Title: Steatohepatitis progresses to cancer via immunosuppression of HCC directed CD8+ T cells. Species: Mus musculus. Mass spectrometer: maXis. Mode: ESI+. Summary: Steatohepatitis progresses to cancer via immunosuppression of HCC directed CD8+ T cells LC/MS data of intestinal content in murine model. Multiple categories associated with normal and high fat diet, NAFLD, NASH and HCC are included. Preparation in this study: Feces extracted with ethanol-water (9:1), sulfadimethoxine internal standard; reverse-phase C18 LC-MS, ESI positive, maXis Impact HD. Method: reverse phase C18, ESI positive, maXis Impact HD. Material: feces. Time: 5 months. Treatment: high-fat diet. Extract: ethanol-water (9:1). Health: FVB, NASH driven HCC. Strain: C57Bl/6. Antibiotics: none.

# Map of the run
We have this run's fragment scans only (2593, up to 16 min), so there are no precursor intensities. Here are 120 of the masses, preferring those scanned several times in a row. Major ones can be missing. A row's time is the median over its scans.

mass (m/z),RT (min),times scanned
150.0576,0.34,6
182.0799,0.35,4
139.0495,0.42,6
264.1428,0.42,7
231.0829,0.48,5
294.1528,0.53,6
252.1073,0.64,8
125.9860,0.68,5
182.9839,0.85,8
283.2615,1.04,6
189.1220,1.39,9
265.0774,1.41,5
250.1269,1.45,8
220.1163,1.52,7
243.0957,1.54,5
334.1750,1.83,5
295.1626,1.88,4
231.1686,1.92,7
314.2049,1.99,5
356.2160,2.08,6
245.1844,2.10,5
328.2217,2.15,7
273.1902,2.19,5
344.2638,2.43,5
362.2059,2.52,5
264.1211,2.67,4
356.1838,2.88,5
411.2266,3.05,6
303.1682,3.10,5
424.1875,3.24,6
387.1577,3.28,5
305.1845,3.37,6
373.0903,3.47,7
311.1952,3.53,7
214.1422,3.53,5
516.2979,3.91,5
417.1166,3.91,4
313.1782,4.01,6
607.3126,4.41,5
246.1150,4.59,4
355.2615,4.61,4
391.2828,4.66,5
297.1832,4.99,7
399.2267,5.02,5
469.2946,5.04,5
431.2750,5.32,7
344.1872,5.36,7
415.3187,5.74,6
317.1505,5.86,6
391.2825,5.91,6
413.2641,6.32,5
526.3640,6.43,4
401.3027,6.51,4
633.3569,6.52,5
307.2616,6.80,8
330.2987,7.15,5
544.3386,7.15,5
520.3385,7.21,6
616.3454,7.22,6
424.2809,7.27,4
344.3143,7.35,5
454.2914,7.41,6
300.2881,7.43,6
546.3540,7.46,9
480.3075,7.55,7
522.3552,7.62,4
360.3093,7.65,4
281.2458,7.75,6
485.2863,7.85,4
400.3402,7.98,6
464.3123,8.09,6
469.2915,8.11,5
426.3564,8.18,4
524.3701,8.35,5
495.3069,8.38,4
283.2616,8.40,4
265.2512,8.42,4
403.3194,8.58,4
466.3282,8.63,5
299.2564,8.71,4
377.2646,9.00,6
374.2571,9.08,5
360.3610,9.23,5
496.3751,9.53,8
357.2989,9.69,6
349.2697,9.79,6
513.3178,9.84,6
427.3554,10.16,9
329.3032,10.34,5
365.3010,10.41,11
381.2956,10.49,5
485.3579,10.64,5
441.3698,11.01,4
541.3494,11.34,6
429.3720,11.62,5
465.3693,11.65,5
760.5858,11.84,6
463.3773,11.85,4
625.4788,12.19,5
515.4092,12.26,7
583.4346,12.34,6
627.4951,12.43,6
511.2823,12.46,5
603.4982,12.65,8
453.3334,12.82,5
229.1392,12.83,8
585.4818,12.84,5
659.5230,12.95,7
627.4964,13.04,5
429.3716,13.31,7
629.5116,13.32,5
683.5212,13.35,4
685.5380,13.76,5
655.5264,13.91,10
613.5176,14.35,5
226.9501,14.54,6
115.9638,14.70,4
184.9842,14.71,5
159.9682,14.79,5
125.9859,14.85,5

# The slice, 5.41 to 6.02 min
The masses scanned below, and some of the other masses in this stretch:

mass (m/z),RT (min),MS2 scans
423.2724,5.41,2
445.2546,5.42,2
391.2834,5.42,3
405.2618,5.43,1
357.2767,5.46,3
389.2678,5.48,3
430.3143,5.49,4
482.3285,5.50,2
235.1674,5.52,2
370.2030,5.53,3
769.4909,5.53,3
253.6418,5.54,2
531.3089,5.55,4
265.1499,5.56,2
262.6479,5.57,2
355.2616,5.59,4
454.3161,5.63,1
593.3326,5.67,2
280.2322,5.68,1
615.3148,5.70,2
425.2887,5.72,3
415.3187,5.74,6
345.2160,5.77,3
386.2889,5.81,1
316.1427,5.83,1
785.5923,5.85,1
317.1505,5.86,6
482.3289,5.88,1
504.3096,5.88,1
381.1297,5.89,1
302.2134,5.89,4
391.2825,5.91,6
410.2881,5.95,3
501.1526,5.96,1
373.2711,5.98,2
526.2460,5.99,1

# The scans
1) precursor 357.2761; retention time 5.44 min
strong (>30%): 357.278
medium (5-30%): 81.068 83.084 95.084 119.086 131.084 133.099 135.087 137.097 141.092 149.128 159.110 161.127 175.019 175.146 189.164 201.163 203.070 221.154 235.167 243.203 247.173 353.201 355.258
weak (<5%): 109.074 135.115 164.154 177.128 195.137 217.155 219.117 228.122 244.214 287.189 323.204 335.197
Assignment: Ion formula C24H37O2+; adduct and structure open. This scan alone may not settle the call.

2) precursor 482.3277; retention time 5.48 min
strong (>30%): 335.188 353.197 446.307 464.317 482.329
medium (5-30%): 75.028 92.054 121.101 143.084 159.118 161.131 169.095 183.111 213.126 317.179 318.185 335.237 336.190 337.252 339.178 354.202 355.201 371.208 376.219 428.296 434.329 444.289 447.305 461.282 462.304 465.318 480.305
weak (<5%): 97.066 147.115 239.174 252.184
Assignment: C27H48NO4S+; most likely C27H47NO4S as [M+H]+. No structure assigned.
Annotated peaks:
- 482.329: C27H48NO4S+ (precursor)
- 464.317: C27H46NO3S+ loss of H2O
- 446.307: C27H44NO2S+ loss of 2 H2O
- 428.296: C27H42NOS+ loss of 3 H2O
- 317.179: C16H29O4S+
- 213.126: C15H17O+
- 161.131: C12H17+
- 159.118: C9H19S+
- 147.115: C11H15+
- 143.084: C11H11+
- 121.101: C9H13+
- 97.066: C6H9O+
- 75.028: C3H7S+
Ranked candidates for C27H47NO4S [M+H]+:
- CSCCNC(=O)CCC(C)C1CCC2C3C(O)C(O)C4CC(O)CCC4(C)C3CCC12C, p=0.26
- CSCCNC(=O)CCC(C)C1CCC2C3C(O)CC4CC(O)CCC4(C)C3CC(O)C12C, p=0.11
- CSCCNC1CCC2(C)C(C1)CC(O)C1C2CC(O)C2(C)C(C(C)CCC(=O)O)CCC12, p=0.07
- not listed, p=0.56

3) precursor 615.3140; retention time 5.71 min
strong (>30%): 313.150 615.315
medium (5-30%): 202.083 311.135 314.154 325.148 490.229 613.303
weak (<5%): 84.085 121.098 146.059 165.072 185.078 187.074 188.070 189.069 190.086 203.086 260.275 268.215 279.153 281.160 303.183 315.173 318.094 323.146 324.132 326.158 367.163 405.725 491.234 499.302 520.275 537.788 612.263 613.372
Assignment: C33H44N4NaO6+; most likely C33H44N4O6 as [M+Na]+. No structure assigned.
Annotated peaks:
- 615.315: C33H44N4NaO6+ (precursor)
- 190.086: C11H12NO2+
- 146.059: C9H8NO+
Ranked candidates for C33H44N4O6 [M+Na]+:
- CCC1=C(C)C(Cc2[nH]c(Cc3[nH]c(CC4NC(=O)C(CC)=C4C)c(C)c3CCC(=O)O)c(CCC(=O)O)c2C)NC1=O, p=0.27
- Urobilinogen, CCC1=C(C)C(Cc2[nH]c(Cc3[nH]c(CC4NC(=O)C(C)=C4CC)c(C)c3CCC(=O)O)c(CCC(=O)O)c2C)NC1=O, p=0.26
- not listed, p=0.47

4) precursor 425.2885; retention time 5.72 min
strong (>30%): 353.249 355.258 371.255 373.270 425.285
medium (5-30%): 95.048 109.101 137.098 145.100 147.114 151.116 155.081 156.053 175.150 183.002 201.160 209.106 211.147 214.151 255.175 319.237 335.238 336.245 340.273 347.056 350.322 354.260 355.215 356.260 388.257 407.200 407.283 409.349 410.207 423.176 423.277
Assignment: Best ion formula, uncertain: C24H41O6+. Much of the strong signal is not assigned to this ion.

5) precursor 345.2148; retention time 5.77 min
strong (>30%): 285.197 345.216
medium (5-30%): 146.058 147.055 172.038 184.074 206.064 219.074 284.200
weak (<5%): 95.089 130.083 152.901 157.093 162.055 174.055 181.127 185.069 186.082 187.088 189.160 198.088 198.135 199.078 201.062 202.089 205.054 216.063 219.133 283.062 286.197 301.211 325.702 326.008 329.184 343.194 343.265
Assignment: Ranked ion formulas (unconfirmed): C20H29N2O3+ 0.36. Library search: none.

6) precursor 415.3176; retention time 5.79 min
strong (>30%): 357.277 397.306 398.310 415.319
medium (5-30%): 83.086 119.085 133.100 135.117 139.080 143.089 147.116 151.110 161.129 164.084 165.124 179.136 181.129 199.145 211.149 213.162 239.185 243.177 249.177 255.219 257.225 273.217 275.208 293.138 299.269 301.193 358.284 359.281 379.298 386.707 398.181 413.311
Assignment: Ion formula C27H43O3+; adduct and structure open. This scan alone may not settle the call.
Annotated peaks:
- 415.319: C27H43O3+ (precursor)
- 397.306: C27H41O2+ loss of H2O
- 379.298: C27H39O+ loss of 2 H2O
- 357.277: C24H37O2+ loss of C3H6O
- 299.269: C22H35+
- 273.217: C19H29O+
- 257.225: C19H29+
- 213.162: C16H21+
- 211.149: C16H19+
- 151.110: C10H15O+
- 147.116: C11H15+
- 135.117: C10H15+
- 133.100: C10H13+
- 119.085: C9H11+
- 83.086: C6H11+

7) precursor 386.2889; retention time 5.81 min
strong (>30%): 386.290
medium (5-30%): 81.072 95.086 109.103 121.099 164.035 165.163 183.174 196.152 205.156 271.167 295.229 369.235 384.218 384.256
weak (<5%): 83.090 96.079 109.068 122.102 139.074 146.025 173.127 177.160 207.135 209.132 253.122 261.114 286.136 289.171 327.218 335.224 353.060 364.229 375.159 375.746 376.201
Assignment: Best ion formula, uncertain: C21H40NO5+.

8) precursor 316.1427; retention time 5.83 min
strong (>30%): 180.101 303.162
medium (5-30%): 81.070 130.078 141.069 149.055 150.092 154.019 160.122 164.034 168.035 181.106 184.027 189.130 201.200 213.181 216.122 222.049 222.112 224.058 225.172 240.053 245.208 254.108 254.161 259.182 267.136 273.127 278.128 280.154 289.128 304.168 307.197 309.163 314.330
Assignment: Low-mass fragments fit 141.069 C11H9+, 81.070 C6H9+. No confident formula. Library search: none.

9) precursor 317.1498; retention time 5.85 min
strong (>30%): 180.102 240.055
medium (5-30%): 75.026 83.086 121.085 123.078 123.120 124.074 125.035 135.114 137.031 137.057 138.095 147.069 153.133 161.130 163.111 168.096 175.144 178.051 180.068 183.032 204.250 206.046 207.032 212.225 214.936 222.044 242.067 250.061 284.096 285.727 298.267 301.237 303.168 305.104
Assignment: Low-mass fragments fit 121.085 C5H13O3+, 83.086 C6H11+. No confident formula. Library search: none.

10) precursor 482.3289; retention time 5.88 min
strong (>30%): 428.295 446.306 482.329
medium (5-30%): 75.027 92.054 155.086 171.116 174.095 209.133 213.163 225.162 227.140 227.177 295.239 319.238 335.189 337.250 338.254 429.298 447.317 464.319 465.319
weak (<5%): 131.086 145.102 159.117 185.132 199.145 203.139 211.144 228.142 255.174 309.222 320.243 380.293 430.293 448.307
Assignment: [M+H]+ of C27H47NO4S; a weak lead is CSCCNC(=O)CCC(C)C1CCC2C3C(O)CC4CC(O)CCC4(C)C3CC(O)C12C or something close to it. Likely class: Steroids and steroid derivatives.
Annotated peaks:
- 482.329: C27H48NO4S+ (precursor)
- 464.319: C27H46NO3S+ loss of H2O
- 446.306: C27H44NO2S+ loss of 2 H2O
- 428.295: C27H42NOS+ loss of 3 H2O
- 319.238: C24H31+
- 309.222: C19H33OS+
- 227.177: C17H23+
- 227.140: C16H19O+
- 225.162: C17H21+
- 213.163: C16H21+
- 199.145: C15H19+
- 185.132: C14H17+
- 174.095: C8H16NOS+
- 171.116: C13H15+
- 159.117: C12H15+
- 155.086: C9H15S+
- 145.102: C8H17S+
- 131.086: C10H11+
- 75.027: C3H7S+
Ranked candidates for C27H47NO4S [M+H]+:
- CSCCNC(=O)CCC(C)C1CCC2C3C(O)CC4CC(O)CCC4(C)C3CC(O)C12C, p=0.41
- CSCCNC(=O)CCC(C)C1CCC2C3C(O)C(O)C4CC(O)CCC4(C)C3CCC12C, p=0.12
- not listed, p=0.47

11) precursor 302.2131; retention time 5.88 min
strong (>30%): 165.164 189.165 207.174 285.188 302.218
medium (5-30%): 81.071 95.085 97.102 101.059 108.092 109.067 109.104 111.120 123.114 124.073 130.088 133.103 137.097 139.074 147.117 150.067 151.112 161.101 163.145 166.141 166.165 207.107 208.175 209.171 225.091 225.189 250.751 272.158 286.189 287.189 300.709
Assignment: Low-mass fragments fit 165.164 C12H21+, 95.085 C7H11+, 81.071 C6H9+. Ranked ion formulas (unconfirmed): C16H32NO2S+ 0.18. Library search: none.

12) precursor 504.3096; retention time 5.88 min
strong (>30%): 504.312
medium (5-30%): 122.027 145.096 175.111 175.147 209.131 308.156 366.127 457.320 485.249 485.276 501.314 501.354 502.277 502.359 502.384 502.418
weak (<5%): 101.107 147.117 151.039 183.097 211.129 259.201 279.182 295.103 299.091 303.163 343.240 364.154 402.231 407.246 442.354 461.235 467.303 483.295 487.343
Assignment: Elutes with scan 10, and the two masses fit one molecule, C27H47NO4S, as [M+H]+ there and [M+Na]+ here. That would make the ion C27H47NNaO4S+.

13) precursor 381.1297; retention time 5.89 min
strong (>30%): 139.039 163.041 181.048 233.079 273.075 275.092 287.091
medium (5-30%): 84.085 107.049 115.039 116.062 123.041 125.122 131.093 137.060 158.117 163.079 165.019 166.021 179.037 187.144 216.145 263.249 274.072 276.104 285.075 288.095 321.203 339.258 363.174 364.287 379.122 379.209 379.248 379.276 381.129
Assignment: Ranked ion formulas (unconfirmed): C17H21N2O8+ 0.18. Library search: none.

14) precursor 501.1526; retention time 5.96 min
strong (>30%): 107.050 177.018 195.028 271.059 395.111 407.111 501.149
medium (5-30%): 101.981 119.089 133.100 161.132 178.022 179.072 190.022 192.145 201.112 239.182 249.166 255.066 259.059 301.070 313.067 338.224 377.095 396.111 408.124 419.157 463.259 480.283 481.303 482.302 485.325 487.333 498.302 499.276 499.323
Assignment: Best ion formula, uncertain: C29H25O8+. This scan alone may not settle the call.

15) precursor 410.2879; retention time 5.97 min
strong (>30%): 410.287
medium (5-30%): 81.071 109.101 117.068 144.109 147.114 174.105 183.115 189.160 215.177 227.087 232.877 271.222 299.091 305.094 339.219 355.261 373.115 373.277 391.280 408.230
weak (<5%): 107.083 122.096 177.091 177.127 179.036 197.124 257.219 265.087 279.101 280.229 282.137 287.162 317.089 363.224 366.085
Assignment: Best ion formula, uncertain: C23H40NO5+. This scan alone may not settle the call.

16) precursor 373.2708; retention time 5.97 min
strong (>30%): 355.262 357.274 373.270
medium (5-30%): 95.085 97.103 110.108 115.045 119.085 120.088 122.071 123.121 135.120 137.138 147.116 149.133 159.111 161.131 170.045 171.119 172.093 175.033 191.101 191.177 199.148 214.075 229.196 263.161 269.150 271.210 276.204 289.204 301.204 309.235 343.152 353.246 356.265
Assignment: Ion formula C24H37O3+; adduct and structure open. This scan alone may not settle the call.

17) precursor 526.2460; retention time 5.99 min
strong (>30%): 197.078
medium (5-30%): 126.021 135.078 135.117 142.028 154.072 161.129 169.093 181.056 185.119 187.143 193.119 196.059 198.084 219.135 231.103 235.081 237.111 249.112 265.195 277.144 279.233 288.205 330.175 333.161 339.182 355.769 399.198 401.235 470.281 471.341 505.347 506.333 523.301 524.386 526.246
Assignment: Low-mass fragments fit 135.117 C10H15+. No confident formula. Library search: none.

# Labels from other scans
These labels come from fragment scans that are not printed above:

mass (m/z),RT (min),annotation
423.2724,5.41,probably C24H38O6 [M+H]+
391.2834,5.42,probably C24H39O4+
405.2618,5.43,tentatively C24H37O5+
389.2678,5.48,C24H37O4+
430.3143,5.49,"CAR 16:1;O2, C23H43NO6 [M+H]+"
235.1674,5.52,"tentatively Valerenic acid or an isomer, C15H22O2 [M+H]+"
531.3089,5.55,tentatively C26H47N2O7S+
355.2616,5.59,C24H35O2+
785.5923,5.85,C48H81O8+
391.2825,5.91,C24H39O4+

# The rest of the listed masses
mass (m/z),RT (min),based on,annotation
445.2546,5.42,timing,probably [M+Na]+ of the molecule that gives 423.2724 (C24H38O6)
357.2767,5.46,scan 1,probably C24H37O2+
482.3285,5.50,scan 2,probably C27H47NO4S [M+H]+
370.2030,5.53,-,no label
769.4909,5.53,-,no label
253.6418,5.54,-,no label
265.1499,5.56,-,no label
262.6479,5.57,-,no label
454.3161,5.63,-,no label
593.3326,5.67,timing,probably [M+H]+ of the molecule that gives 615.3148 (C33H44N4O6)
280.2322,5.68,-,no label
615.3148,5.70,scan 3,probably C33H44N4O6 [M+Na]+
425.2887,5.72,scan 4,tentatively C24H41O6+ (the spectrum may be mixed)
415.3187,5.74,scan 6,probably C27H43O3+
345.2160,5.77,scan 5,no label
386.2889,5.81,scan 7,tentatively C21H40NO5+
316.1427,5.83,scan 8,no label
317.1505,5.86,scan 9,no label
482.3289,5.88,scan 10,"tentatively CSCCNC(=O)CCC(C)C1CCC2C3C(O)CC4CC(O)CCC4(C)C3CC(O)C12C or an isomer, C27H47NO4S [M+H]+"
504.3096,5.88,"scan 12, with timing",probably [M+Na]+ of the molecule that gives 482.3289 (C27H47NO4S)
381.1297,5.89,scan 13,no label
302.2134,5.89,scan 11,no label
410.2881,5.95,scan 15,tentatively C23H40NO5+
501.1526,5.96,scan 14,tentatively C29H25O8+
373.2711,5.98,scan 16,probably C24H37O3+
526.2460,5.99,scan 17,no label

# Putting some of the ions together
- At 5.41 min, 2 masses probably come from one molecule, C24H38O6: 423.2724 [M+H]+ and 445.2546 [M+Na]+.
- At 5.70 min, 2 masses probably come from one molecule, C33H44N4O6: 615.3148 [M+Na]+ and 593.3326 [M+H]+.
- At 5.88 min, 2 masses probably come from one molecule, tentatively CSCCNC(=O)CCC(C)C1CCC2C3C(O)CC4CC(O)CCC4(C)C3CC(O)C12C or an isomer (C27H47NO4S): 482.3289 [M+H]+ and 504.3096 [M+Na]+.